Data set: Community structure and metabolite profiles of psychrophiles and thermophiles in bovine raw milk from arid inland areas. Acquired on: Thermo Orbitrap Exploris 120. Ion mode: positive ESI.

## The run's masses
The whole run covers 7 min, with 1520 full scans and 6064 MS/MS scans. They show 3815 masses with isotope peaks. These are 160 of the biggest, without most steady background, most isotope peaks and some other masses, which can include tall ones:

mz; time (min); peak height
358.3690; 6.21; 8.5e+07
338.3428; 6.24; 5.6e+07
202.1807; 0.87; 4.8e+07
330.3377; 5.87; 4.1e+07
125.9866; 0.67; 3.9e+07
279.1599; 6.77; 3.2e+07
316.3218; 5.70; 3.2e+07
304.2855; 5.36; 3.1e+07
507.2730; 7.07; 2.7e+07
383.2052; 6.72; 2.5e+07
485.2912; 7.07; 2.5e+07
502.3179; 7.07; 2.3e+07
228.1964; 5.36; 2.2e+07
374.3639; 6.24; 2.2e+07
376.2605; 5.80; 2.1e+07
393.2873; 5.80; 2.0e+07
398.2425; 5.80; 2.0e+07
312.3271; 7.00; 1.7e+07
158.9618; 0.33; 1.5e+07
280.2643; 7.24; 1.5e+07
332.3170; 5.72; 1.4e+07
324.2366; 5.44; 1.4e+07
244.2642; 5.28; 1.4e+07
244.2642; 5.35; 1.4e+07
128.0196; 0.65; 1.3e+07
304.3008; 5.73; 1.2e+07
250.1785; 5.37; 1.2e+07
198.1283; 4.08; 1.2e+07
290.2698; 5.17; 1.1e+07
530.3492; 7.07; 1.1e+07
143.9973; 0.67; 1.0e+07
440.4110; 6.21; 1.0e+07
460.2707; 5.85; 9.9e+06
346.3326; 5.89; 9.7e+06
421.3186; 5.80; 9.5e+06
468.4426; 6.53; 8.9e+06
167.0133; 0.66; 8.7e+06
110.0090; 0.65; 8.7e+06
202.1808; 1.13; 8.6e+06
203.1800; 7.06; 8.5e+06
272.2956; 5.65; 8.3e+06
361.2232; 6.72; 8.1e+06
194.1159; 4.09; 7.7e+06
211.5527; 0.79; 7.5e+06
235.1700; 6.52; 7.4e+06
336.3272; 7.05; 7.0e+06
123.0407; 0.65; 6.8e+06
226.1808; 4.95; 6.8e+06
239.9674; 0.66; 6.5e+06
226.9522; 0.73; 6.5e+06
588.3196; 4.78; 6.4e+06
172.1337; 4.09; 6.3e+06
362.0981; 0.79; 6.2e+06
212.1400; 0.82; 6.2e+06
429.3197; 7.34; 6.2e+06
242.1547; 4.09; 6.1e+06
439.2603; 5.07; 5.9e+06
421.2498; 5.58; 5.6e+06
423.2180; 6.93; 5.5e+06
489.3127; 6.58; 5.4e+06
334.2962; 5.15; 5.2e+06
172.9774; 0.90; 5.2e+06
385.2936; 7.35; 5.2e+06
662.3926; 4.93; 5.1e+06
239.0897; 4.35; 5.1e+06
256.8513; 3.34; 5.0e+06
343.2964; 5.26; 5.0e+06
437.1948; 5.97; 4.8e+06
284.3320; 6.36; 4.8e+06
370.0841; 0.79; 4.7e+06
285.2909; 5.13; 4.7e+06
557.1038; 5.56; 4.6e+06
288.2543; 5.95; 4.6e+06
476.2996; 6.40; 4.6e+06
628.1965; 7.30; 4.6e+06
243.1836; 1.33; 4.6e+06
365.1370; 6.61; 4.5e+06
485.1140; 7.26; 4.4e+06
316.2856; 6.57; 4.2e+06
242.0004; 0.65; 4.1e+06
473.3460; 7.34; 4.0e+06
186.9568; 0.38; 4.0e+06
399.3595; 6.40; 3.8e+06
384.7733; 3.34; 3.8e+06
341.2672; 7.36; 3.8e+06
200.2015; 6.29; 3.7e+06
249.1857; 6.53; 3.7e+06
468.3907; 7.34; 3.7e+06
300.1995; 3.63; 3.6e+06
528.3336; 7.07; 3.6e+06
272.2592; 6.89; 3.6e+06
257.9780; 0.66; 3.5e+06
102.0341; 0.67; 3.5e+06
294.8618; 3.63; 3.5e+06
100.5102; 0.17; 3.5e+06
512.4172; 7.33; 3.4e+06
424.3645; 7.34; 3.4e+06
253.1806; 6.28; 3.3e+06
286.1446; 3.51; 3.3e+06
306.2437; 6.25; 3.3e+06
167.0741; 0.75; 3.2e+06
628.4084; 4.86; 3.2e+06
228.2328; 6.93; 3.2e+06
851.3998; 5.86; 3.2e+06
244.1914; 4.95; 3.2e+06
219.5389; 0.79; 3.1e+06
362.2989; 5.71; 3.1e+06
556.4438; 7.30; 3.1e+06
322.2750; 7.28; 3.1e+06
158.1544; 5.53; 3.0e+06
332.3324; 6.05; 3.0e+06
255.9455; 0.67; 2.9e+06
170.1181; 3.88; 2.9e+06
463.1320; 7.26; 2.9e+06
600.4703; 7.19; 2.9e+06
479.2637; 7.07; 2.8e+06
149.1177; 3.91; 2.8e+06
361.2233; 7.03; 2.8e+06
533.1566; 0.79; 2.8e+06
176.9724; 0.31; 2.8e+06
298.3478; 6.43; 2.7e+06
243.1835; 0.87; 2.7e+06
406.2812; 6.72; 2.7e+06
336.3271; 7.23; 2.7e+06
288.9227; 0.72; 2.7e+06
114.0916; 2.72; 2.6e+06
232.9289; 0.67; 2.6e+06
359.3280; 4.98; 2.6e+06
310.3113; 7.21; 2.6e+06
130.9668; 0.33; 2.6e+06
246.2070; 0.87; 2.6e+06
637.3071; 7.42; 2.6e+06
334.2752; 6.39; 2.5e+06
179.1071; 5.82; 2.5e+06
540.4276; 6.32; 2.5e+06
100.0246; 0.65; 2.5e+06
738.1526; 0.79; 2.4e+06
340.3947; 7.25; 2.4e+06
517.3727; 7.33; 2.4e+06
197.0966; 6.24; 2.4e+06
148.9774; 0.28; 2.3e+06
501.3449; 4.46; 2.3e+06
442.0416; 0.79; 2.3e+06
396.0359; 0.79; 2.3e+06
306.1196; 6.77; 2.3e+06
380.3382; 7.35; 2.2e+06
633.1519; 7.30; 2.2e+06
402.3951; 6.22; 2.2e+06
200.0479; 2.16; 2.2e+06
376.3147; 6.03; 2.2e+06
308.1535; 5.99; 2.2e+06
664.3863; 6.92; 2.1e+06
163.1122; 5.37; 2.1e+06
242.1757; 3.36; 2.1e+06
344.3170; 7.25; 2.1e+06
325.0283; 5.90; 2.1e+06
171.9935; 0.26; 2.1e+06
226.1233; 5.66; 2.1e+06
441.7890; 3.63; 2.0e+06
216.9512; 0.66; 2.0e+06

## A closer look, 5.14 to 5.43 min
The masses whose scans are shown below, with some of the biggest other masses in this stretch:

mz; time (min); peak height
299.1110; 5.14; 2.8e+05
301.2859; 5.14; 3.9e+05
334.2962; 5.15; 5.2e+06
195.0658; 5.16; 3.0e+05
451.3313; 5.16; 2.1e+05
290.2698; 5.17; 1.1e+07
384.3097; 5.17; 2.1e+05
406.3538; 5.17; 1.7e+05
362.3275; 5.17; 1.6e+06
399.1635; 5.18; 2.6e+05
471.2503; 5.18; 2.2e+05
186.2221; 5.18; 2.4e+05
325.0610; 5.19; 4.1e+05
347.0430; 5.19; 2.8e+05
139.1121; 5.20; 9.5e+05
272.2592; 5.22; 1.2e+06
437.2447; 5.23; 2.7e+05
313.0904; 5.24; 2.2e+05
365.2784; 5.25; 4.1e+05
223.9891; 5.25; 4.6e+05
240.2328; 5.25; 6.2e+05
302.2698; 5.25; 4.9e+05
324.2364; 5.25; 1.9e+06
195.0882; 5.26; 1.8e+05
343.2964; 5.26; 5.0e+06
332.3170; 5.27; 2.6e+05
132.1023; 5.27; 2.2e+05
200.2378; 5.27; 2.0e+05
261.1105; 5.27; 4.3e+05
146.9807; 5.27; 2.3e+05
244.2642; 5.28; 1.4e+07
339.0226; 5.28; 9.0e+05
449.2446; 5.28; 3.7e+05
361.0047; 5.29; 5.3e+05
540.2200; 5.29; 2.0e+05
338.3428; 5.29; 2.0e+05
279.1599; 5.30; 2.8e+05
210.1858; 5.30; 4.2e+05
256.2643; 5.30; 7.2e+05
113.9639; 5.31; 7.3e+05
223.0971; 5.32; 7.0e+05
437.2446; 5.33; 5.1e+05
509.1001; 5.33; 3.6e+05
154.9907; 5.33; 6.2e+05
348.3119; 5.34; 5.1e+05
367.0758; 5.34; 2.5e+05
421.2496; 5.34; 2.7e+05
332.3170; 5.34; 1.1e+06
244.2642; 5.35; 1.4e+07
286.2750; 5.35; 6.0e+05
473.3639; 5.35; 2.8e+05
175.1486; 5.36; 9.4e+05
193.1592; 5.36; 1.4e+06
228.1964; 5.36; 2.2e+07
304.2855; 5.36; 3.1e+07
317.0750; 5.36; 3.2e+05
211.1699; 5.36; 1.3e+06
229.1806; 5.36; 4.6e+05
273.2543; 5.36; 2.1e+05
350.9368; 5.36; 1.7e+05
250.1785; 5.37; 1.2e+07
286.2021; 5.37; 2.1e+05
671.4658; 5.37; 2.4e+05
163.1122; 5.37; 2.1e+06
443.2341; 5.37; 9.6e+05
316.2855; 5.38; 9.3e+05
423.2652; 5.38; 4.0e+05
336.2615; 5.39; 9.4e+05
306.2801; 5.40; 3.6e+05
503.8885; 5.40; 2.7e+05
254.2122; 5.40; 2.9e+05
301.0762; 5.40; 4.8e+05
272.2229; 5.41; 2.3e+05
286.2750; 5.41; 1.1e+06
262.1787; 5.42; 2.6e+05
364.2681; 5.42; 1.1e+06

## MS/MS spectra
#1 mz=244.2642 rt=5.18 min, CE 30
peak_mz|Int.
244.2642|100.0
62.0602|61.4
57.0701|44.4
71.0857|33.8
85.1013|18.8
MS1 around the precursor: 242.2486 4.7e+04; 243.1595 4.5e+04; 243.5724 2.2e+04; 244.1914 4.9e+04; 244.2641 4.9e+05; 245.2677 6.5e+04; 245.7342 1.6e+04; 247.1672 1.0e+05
Assigned ions: 71.0857 C5H11+, 62.0602 C2H8NO+, 57.0701 C4H9+. C15H34NO+; most likely C15H33NO as [M+H]+. No structure assigned.
Chance of each structure for C15H33NO [M+H]+: 2-(tridecan-2-ylamino)ethanol, CCCCCCCCCCCC(C)NCCO, p=16% | other, p=84%

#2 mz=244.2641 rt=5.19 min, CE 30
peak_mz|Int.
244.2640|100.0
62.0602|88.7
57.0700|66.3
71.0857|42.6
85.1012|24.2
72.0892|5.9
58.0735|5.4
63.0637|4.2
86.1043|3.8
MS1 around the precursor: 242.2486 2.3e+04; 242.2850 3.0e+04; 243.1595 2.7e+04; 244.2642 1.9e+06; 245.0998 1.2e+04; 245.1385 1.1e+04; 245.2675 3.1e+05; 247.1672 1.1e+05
Fragment formulas: 85.1012 C6H13+, 71.0857 C5H11+, 62.0602 C2H8NO+, 57.0700 C4H9+. The ion is C15H34NO+.

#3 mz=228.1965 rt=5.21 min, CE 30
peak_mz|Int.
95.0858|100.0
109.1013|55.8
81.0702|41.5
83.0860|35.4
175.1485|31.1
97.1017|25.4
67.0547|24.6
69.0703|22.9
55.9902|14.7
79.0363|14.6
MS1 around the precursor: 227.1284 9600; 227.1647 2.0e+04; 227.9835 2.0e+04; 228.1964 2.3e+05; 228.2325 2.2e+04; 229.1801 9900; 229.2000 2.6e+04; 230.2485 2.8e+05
Peaks explained: 109.1013 C8H13+, 95.0858 C7H11+, 81.0702 C6H9+. The ion is C13H26NO2+.

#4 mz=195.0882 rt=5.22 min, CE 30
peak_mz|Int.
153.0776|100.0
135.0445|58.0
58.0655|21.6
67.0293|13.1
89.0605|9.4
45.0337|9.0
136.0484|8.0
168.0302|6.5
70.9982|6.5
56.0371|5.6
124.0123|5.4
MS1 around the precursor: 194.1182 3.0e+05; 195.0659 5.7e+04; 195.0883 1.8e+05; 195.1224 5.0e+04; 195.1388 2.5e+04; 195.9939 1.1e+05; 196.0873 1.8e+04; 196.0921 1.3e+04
Fragments: 153.0776 C6H9N4O+, 67.0293 C3H3N2+, 58.0655 C3H8N+. The ion is C8H11N4O2+.

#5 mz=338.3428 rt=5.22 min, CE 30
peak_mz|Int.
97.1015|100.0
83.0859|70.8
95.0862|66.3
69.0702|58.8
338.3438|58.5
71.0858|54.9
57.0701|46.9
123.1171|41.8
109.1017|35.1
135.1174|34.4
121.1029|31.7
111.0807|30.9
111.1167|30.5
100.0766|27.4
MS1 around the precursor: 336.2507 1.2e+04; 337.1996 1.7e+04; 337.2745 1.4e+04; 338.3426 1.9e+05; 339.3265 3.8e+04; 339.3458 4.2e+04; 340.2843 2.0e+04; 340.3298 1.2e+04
Fragment formulas: 97.1015 C7H13+, 83.0859 C6H11+. Tentative: FA 22:1 amide (C22H43NO, [M+H]+).

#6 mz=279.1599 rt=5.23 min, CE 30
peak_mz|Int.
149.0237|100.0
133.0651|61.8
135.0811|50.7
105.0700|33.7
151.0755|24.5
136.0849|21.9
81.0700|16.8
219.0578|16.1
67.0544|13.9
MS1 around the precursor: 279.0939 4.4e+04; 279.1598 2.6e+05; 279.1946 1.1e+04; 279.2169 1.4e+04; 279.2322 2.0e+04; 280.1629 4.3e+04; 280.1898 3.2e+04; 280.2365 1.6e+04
Assigned ions: 151.0755 C9H11O2+, 149.0237 C8H5O3+, 135.0811 C9H11O+, 133.0651 C9H9O+, 105.0700 C8H9+, 81.0700 C6H9+. C16H23O4+; most likely C16H22O4 as [M+H]+. No structure assigned.
Chance of each structure for C16H22O4 [M+H]+: COc1ccccc1C(CO)OC1CC2CCC(C1)O2, p=28% | other, p=72%

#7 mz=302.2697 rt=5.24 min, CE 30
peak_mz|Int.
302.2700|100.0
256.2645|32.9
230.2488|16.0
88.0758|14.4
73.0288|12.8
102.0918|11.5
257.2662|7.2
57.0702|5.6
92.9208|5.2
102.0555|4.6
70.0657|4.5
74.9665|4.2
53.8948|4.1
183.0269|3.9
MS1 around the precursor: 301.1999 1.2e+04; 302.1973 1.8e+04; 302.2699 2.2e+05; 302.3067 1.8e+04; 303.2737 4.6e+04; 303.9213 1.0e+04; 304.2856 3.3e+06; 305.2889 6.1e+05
Fragments: 256.2645 C16H34NO+, 230.2488 C14H32NO+. C17H36NO3+; most likely C17H35NO3 as [M+H]+. No structure assigned.

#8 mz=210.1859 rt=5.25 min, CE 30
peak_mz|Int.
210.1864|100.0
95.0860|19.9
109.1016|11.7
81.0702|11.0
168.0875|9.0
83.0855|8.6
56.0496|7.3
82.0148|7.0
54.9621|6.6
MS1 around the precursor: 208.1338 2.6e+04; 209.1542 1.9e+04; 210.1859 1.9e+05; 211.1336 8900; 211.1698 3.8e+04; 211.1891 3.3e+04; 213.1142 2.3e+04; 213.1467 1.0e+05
Fragments: 109.1016 C8H13+, 95.0860 C7H11+, 81.0702 C6H9+. The ion is C13H24NO+.
Chance of each structure for C13H23NO [M+H]+: Labienoxime, C=CC(C)=CCC(C)(C)C(=NO)C(C)C, p=20% | SW-B, CCCCC(C)C=C(C)C=C(C)C(N)=O, p=18% | C=C(C)C1CCC(C)C1CCC(C)=NO (in silico), p=3% | other, p=59%

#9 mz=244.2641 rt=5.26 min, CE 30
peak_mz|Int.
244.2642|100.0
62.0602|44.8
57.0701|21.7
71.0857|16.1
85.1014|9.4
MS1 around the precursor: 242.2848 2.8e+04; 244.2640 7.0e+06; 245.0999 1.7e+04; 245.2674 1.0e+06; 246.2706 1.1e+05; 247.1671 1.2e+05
Fragments: 62.0602 C2H8NO+, 57.0701 C4H9+. C15H34NO+; most likely C15H33NO as [M+H]+. No structure assigned.

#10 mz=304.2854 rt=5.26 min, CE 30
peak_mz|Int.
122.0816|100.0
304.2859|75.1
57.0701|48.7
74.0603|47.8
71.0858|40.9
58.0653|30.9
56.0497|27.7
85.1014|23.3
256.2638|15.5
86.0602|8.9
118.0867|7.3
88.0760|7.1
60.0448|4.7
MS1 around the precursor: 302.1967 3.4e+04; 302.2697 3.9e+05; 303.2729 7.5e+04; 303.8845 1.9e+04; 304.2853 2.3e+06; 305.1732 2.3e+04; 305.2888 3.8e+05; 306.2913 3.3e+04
Assigned ions: 122.0816 C4H12NO3+, 74.0603 C3H8NO+, 71.0858 C5H11+, 58.0653 C3H8N+, 57.0701 C4H9+, 56.0497 C3H6N+. The ion is C17H38NO3+.

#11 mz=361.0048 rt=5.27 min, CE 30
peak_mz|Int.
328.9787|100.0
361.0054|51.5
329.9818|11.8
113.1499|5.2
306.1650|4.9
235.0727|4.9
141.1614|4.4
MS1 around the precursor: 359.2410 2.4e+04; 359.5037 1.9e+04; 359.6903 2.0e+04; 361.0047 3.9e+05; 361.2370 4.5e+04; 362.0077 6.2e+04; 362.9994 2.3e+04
Reads as inorganic or metal-containing ion.

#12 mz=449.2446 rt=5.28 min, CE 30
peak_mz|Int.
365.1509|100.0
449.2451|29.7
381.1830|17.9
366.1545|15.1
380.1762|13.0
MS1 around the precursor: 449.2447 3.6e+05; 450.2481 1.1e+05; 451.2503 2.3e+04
Assigned ions: 381.1830 C22H25N2O4+, 365.1509 C21H21N2O4+. Best ion formula, uncertain: C27H33N2O4+.

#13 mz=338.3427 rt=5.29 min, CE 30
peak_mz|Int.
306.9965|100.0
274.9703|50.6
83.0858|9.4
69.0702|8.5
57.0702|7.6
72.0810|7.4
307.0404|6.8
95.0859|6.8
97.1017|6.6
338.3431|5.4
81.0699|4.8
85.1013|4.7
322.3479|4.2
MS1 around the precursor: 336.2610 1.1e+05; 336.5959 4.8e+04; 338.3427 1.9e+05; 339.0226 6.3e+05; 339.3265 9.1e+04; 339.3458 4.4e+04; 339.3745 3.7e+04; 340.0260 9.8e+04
The ion is C22H44NO+. A better scan would help confirm this. Much of the strong signal is not assigned to this ion. The spectrum may be mixed.

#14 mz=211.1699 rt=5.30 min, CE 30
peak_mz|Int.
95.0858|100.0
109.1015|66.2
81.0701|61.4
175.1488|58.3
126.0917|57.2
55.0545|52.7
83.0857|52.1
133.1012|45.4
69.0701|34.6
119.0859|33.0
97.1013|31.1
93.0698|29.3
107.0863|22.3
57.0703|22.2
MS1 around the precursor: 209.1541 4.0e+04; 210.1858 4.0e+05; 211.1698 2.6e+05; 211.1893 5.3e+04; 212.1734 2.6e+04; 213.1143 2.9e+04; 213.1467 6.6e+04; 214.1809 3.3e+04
Elutes with scan 3, and the two masses fit one molecule, C13H22O2, as [M+NH4]+ there and [M+H]+ here. Going by this scan only: Assigned ions: 109.1015 C8H13+, 95.0858 C7H11+. Probably FA 13:1;O, C13H24O3, as [M+H-H2O]+.

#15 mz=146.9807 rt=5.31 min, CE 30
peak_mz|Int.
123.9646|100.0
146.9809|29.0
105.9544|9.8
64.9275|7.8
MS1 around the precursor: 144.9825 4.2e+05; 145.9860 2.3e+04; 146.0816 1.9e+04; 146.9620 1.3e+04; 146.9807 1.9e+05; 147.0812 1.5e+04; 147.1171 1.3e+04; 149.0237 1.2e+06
Likely magnesium adduct ion: MgC2H4N2O2Cl+.

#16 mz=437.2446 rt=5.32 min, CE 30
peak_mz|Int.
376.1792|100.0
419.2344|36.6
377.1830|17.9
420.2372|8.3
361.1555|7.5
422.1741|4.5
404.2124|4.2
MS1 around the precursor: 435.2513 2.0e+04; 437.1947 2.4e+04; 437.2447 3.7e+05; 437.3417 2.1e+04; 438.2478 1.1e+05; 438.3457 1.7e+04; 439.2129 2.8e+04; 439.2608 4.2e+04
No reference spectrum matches. Tentative formulas, best first: C26H33N2O4+ 0.94. The first would be C26H32N2O4 as [M+H]+. Precursor loses H2O to 419.2344.

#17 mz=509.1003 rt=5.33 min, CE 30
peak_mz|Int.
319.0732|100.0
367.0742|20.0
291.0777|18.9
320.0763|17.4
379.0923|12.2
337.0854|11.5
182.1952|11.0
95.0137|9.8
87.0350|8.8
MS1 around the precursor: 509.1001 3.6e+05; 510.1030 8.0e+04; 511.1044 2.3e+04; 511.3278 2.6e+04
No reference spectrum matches. Tentative formulas, best first: C20H26KN2O9S+ 0.28.

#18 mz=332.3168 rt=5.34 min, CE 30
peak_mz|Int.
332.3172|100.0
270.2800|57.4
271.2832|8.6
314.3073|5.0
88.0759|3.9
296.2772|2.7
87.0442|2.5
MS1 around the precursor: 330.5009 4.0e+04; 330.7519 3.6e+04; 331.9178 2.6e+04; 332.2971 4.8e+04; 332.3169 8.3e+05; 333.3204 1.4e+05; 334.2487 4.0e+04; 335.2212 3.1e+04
Peaks explained: 314.3073 C19H40NO2+, 270.2800 C17H36NO+, 88.0759 C4H10NO+. C19H42NO3+; most likely C19H41NO3 as [M+H]+. No structure assigned.
Chance of each structure for C19H41NO3 [M+H]+: CCCCCCCCCCCCCN(CCO)CCOCCO (in silico), p=16% | other, p=84%

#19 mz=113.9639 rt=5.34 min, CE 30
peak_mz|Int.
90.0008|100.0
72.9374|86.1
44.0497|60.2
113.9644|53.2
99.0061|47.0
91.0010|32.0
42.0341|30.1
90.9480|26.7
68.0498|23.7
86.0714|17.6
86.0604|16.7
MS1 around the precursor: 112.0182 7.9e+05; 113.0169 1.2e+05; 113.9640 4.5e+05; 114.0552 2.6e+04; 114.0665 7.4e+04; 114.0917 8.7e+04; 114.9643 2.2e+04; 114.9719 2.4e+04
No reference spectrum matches. No formula scored well.

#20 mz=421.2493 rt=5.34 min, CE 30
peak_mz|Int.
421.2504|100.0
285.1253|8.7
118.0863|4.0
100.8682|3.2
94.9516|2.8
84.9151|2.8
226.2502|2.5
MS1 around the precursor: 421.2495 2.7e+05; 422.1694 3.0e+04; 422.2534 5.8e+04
Best ion formula, uncertain: C26H33N2O3+. A better scan would help confirm this.

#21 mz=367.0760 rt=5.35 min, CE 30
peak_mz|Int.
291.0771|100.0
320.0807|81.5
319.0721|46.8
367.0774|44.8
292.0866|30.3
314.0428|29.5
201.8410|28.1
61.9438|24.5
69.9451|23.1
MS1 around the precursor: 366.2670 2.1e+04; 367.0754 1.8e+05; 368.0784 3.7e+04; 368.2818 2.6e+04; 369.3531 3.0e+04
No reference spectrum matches. Tentative formulas, best first: C19H15N2O4S+ 0.25. Precursor loses CH4S to 319.0721.

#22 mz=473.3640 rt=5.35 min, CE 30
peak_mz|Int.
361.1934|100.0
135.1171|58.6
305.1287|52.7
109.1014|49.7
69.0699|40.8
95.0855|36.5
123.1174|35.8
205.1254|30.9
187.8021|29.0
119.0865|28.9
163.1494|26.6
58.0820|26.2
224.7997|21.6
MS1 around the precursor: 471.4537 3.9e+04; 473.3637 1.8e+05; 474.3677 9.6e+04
Assigned ions: 135.1171 C10H15+, 123.1174 C9H15+, 119.0865 C9H11+, 109.1014 C8H13+, 95.0855 C7H11+, 69.0699 C5H9+. Best ion formula, uncertain: C30H49O4+.

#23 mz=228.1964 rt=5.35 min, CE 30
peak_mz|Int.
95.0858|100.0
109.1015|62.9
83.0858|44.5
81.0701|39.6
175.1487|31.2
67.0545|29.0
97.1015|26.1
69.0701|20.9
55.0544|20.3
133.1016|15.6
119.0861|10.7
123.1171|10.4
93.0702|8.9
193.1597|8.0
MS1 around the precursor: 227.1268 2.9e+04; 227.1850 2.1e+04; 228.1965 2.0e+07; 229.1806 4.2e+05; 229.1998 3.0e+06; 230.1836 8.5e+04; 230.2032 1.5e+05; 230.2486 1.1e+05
Assigned ions: 109.1015 C8H13+, 95.0858 C7H11+. The ion is C13H26NO2+.

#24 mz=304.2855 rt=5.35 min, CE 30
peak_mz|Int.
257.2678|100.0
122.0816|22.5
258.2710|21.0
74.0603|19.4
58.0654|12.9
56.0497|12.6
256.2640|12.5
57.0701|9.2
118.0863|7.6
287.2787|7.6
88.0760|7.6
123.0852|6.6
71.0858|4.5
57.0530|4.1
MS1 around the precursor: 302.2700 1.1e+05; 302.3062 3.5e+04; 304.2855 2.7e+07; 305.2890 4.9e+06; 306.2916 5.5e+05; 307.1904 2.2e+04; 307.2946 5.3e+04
The ion is C17H38NO3+. This ion alone may not settle the call. Much of the strong signal is not assigned to this ion.

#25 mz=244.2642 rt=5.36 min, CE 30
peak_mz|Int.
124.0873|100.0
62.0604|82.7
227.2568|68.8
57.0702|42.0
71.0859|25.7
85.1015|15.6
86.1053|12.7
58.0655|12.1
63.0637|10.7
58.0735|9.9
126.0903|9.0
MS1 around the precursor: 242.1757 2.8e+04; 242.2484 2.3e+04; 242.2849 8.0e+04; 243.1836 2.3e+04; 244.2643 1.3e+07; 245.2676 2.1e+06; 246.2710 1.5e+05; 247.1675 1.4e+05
Fragments: 85.1015 C6H13+, 71.0859 C5H11+, 62.0604 C2H8NO+, 58.0655 C3H8N+, 57.0702 C4H9+. C15H34NO+; most likely C15H33NO as [M+H]+. No structure assigned.

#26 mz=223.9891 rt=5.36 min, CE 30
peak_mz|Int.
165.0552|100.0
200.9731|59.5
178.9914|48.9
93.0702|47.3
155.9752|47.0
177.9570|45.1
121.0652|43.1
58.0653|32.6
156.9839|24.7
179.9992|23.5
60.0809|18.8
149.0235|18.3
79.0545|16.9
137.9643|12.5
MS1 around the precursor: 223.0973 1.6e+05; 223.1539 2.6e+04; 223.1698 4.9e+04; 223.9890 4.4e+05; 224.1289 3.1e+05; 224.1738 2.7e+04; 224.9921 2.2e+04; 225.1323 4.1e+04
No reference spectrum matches. No formula scored well. Precursor loses CO2 to 179.9992. Low-mass fragments fit 149.0235 C8H5O3+.

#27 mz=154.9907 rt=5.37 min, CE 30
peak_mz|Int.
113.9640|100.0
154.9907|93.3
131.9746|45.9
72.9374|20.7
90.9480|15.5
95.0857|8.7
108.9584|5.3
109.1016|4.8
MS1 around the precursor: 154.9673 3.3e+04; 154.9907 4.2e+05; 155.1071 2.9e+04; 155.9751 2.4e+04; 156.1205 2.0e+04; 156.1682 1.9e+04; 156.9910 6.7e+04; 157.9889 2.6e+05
Reads as inorganic or metal-containing ion.

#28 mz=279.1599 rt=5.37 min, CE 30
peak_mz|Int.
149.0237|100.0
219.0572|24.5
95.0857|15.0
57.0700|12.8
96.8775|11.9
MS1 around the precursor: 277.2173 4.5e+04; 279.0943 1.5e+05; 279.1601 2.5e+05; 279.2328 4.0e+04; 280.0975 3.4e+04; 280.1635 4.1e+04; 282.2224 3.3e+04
Fragment formulas: 149.0237 C8H5O3+, 95.0857 C7H11+, 57.0700 C4H9+. C16H23O4+; most likely C16H22O4 as [M+H]+. No structure assigned.

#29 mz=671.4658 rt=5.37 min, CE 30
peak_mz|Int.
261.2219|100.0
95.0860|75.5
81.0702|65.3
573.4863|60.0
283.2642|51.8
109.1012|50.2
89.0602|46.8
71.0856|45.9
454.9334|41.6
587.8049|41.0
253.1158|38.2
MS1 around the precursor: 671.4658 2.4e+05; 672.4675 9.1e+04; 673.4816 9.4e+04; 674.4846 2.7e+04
C37H68O8P+; most likely C37H67O8P as [M+H]+. No structure assigned. A better scan would help confirm this.

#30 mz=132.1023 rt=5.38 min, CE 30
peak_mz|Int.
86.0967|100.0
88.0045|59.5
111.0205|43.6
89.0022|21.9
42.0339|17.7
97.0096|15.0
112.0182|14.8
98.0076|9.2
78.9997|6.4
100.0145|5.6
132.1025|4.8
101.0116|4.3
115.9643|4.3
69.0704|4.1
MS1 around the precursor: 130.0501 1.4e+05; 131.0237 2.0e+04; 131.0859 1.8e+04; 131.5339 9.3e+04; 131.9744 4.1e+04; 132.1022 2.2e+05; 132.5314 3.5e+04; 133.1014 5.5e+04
C6H14NO2+; most likely C6H13NO2 as [M+H]+. No structure assigned. Much of the strong signal is not assigned to this ion.

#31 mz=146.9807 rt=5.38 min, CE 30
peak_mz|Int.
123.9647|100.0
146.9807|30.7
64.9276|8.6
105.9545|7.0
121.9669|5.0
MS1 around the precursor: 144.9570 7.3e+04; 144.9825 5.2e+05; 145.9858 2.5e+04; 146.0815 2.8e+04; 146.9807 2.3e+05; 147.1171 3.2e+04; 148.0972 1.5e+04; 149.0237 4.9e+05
Likely magnesium adduct ion: MgC2H4N2O2Cl+.

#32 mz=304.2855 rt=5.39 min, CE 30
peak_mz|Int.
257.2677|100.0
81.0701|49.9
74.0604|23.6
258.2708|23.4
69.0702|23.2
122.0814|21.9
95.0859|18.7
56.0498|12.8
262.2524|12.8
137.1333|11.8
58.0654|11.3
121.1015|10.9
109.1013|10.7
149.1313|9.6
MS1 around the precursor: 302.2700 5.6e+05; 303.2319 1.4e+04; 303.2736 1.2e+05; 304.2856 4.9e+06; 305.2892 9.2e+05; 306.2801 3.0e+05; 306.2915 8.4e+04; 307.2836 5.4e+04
C17H38NO3+; most likely C17H37NO3 as [M+H]+. No structure assigned. Likely class: Organonitrogen compounds. A better scan would help confirm this.
Chance of each structure for C17H37NO3 [M+H]+: N,N-bis(2-hydroxyethyl)tridecan-1-amine oxide, CCCCCCCCCCCCC[N+]([O-])(CCO)CCO, p=44% | other, p=56%

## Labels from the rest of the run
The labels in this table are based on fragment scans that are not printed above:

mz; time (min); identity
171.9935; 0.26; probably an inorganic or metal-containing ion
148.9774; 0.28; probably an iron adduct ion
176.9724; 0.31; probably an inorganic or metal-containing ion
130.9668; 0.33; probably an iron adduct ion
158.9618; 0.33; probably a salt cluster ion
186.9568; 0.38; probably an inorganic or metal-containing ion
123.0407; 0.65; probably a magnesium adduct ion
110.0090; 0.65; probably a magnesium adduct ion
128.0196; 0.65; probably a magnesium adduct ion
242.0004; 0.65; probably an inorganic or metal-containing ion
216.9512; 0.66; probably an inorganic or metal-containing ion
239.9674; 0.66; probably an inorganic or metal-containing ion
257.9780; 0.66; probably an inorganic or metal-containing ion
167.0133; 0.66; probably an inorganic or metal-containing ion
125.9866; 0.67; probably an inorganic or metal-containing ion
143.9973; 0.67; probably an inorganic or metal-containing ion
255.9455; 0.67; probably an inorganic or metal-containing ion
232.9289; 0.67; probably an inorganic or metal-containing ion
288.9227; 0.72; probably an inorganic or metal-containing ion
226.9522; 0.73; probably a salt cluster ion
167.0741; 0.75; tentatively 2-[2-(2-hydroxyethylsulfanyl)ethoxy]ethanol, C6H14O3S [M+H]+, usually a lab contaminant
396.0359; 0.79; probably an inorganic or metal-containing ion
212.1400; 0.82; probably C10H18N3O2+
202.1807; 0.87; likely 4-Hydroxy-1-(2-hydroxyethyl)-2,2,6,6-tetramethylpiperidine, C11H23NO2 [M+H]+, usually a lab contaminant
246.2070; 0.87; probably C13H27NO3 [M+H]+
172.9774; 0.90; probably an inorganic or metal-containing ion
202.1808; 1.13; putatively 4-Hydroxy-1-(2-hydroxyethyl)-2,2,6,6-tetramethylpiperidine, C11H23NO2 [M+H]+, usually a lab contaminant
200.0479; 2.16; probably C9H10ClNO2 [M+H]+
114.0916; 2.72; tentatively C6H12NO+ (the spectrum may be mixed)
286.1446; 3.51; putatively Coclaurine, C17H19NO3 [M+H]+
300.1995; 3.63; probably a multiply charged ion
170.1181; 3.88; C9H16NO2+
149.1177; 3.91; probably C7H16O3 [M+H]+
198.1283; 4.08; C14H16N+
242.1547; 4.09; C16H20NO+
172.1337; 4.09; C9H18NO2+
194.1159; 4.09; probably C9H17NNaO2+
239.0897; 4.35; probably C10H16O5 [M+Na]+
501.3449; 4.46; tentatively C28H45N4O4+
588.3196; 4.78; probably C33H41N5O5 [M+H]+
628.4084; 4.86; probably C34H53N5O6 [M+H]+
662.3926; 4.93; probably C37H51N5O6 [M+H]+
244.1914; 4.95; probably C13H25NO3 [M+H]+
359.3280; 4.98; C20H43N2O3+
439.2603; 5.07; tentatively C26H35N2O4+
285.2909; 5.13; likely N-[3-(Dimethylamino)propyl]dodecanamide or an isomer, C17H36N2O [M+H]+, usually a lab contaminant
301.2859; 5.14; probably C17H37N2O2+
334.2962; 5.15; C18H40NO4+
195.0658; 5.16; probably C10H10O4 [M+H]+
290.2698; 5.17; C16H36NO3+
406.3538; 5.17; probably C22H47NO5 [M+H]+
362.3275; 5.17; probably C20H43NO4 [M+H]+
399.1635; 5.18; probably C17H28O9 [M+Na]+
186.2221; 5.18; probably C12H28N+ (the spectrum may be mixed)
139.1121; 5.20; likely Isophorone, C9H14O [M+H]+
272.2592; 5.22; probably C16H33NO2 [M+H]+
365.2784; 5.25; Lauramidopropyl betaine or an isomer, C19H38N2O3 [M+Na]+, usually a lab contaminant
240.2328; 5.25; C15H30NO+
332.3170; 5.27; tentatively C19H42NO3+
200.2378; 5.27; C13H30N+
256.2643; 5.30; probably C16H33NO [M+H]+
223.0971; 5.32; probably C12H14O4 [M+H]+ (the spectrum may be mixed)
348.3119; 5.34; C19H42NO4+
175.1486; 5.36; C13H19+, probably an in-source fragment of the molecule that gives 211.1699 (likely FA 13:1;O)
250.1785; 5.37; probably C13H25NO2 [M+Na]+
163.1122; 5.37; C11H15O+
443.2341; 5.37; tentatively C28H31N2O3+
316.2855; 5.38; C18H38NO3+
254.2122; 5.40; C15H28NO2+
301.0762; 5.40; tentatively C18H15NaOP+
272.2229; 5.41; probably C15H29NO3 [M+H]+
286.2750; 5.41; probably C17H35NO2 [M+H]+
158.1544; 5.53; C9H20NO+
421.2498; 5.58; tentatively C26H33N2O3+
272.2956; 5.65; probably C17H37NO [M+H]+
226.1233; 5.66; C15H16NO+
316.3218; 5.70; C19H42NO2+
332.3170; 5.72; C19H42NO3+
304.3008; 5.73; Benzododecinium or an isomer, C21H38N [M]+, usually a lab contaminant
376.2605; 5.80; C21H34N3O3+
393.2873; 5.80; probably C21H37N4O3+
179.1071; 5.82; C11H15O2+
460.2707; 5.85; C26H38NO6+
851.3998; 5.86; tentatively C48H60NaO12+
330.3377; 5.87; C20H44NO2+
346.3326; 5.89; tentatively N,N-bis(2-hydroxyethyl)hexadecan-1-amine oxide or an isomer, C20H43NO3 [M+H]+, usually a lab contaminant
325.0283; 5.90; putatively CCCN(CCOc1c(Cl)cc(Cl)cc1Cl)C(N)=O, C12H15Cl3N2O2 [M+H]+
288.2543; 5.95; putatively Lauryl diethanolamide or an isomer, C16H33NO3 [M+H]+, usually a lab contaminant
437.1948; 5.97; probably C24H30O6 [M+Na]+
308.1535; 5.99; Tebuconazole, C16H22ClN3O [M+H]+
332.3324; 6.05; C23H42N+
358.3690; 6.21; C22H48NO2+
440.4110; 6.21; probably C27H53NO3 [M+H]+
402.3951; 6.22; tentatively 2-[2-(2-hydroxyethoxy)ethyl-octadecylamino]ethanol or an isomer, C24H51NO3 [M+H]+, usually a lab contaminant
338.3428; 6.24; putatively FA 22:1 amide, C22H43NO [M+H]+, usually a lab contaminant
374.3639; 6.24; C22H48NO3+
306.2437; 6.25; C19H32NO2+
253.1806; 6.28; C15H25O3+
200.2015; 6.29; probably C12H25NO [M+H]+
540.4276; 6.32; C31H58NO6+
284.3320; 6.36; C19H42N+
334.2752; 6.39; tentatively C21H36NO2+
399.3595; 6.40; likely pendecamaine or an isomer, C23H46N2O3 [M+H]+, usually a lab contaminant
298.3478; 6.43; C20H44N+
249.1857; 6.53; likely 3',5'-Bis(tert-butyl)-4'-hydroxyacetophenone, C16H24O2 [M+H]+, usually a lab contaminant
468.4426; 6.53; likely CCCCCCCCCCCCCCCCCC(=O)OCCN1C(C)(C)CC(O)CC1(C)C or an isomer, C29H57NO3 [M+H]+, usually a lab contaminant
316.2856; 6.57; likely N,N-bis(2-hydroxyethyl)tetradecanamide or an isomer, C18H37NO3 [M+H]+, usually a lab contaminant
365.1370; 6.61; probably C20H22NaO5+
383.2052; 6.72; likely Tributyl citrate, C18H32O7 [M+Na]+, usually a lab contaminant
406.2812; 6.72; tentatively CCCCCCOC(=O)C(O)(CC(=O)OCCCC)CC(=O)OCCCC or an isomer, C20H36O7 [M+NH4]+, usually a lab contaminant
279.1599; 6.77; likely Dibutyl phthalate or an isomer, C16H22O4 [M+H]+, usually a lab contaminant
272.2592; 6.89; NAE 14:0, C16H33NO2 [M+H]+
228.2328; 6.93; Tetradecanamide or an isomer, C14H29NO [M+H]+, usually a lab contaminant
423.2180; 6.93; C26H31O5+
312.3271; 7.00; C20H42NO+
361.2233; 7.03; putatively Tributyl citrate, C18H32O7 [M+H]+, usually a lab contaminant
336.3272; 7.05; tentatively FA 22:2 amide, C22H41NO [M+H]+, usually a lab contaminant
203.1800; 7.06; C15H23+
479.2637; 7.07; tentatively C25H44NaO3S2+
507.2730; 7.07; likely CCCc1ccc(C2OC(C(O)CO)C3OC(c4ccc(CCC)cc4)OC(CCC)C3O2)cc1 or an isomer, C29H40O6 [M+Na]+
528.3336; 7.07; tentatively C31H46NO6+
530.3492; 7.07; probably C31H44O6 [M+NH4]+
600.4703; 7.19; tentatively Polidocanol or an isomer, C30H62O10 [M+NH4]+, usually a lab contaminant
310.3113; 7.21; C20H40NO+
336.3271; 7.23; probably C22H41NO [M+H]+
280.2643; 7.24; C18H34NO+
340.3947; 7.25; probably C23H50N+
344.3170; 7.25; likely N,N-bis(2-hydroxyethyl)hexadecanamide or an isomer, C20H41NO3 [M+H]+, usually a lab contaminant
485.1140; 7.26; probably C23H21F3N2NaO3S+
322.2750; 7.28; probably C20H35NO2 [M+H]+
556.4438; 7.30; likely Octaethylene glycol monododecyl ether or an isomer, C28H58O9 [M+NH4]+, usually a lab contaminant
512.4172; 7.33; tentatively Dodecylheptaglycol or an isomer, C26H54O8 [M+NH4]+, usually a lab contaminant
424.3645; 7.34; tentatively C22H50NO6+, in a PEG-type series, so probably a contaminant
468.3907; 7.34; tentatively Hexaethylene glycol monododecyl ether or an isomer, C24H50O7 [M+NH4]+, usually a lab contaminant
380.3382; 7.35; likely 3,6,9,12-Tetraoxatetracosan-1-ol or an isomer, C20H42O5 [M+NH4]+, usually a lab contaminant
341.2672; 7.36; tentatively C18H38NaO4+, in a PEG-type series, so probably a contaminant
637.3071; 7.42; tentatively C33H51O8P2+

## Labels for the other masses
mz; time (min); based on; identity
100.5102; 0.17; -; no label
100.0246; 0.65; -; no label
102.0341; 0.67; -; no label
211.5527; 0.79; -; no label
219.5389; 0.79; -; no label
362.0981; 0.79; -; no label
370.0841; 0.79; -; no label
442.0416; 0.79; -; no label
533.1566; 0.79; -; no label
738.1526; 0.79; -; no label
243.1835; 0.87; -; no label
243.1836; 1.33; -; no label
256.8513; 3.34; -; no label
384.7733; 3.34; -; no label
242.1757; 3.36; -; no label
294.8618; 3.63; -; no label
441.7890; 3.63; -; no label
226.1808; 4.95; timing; probably [M+H-H2O]+ of the molecule that gives 244.1914 (C13H25NO3)
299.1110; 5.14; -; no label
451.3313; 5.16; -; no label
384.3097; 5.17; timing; probably [M+Na]+ of the molecule that gives 362.3275 (C20H43NO4)
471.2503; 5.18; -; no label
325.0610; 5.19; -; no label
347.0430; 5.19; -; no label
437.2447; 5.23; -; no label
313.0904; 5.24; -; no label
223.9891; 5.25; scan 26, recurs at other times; no label (perhaps background, or a peak's tail)
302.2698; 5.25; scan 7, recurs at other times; probably C17H35NO3 [M+H]+ (perhaps background, or a peak's tail)
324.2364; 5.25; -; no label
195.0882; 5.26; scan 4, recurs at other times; C8H11N4O2+ (perhaps background, or a peak's tail)
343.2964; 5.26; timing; probably [M+H]+ of the molecule that gives 365.2784 (Lauramidopropyl betaine or an isomer), usually a lab contaminant
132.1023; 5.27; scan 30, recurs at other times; probably C6H13NO2 [M+H]+ (the spectrum may be mixed) (perhaps background, or a peak's tail)
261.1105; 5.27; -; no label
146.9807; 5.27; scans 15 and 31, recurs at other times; probably a magnesium adduct ion (perhaps background, or a peak's tail)
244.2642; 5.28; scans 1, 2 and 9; probably C15H33NO [M+H]+
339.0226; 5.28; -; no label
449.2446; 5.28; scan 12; tentatively C27H33N2O4+
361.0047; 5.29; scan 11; probably an inorganic or metal-containing ion
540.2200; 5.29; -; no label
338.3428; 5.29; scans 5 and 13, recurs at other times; tentatively FA 22:1 amide or an isomer, C22H43NO [M+H]+, usually a lab contaminant (perhaps background, or a peak's tail)
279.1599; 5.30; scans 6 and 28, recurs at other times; probably C16H22O4 [M+H]+ (perhaps background, or a peak's tail)
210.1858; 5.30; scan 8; C13H24NO+
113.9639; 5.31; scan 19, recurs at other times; no label (perhaps background, or a peak's tail)
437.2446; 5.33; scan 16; no label
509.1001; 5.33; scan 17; no label
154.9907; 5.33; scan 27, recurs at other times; probably an inorganic or metal-containing ion (perhaps background, or a peak's tail)
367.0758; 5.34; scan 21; no label
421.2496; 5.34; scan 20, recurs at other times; tentatively C26H33N2O3+ (perhaps background, or a peak's tail)
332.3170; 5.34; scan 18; probably C19H41NO3 [M+H]+
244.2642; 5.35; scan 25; probably C15H33NO [M+H]+
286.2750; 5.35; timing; probably [M+H-H2O]+ of the molecule that gives 304.2855 (C17H37NO3)
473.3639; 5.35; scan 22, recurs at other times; tentatively C30H49O4+ (perhaps background, or a peak's tail)
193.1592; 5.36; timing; probably [M+H-2H2O]+ of the molecule that gives 211.1699 (likely FA 13:1;O)
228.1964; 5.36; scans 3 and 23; C13H26NO2+
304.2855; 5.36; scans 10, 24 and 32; probably C17H37NO3 [M+H]+
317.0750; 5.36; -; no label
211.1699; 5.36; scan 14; likely FA 13:1;O, C13H24O3 [M+H-H2O]+
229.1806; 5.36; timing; probably [M+H]+ of the molecule that gives 211.1699 (likely FA 13:1;O)
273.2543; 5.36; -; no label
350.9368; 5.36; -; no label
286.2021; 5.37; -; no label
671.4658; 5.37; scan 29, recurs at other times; probably C37H67O8P [M+H]+ (perhaps background, or a peak's tail)
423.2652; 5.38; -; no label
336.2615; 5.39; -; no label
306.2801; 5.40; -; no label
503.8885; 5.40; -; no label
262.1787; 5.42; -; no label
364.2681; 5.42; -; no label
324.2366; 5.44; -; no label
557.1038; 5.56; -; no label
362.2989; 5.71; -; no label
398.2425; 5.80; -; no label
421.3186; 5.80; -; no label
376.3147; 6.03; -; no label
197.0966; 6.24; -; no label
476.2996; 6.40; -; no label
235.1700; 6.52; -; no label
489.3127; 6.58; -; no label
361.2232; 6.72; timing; probably [M+H]+ of the molecule that gives 383.2052 (likely Tributyl citrate), usually a lab contaminant
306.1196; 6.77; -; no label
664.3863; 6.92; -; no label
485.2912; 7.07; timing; probably [M+H]+ of the molecule that gives 507.2730 (C29H40O6)
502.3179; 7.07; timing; probably [M+NH4]+ of the molecule that gives 507.2730 (C29H40O6)
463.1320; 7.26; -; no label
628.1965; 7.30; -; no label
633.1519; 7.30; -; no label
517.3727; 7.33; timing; probably [M+Na]+ of the molecule that gives 512.4172 (tentatively Dodecylheptaglycol or an isomer), usually a lab contaminant
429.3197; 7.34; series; probably an ethoxylated polymer, one of a series with steps of C2H4O
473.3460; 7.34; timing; probably [M+Na]+ of the molecule that gives 468.3907 (tentatively Hexaethylene glycol monododecyl ether or an isomer), usually a lab contaminant
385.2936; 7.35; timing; probably [M+Na]+ of the molecule that gives 380.3382 (likely 3,6,9,12-Tetraoxatetracosan-1-ol or an isomer), usually a lab contaminant

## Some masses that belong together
- At 4.95 min, 2 masses probably come from one molecule, C13H25NO3: 244.1914 [M+H]+ and 226.1808 [M+H-H2O]+.
- At 5.17 min, 2 masses probably come from one molecule, C20H43NO4: 362.3275 [M+H]+ and 384.3097 [M+Na]+.
- At 5.25 min, 2 masses probably come from one molecule, Lauramidopropyl betaine or an isomer (C19H38N2O3), usually a lab contaminant: 365.2784 [M+Na]+ and 343.2964 [M+H]+.
- At 5.36 min, 2 masses probably come from one molecule, C17H37NO3: 304.2855 [M+H]+ and 286.2750 [M+H-H2O]+.
- At 5.36 min, 4 masses probably come from one molecule, likely FA 13:1;O (C13H24O3): 211.1699 [M+H-H2O]+, 229.1806 [M+H]+, 193.1592 [M+H-2H2O]+ and 175.1486 fragment.
- At 6.72 min, 2 masses probably come from one molecule, likely Tributyl citrate (C18H32O7), usually a lab contaminant: 383.2052 [M+Na]+ and 361.2232 [M+H]+.
- At 7.07 min, 3 masses probably come from one molecule, likely CCCc1ccc(C2OC(C(O)CO)C3OC(c4ccc(CCC)cc4)OC(CCC)C3O2)cc1 or an isomer (C29H40O6): 507.2730 [M+Na]+, 485.2912 [M+H]+ and 502.3179 [M+NH4]+.
- At 7.33 min, 2 masses probably come from one molecule, tentatively Dodecylheptaglycol or an isomer (C26H54O8), usually a lab contaminant: 512.4172 [M+NH4]+ and 517.3727 [M+Na]+.
- At 7.34 min, 2 masses probably come from one molecule, tentatively Hexaethylene glycol monododecyl ether or an isomer (C24H50O7), usually a lab contaminant: 468.3907 [M+NH4]+ and 473.3460 [M+Na]+.
- At 7.35 min, 2 masses probably come from one molecule, likely 3,6,9,12-Tetraoxatetracosan-1-ol or an isomer (C20H42O5), usually a lab contaminant: 380.3382 [M+NH4]+ and 385.2936 [M+Na]+.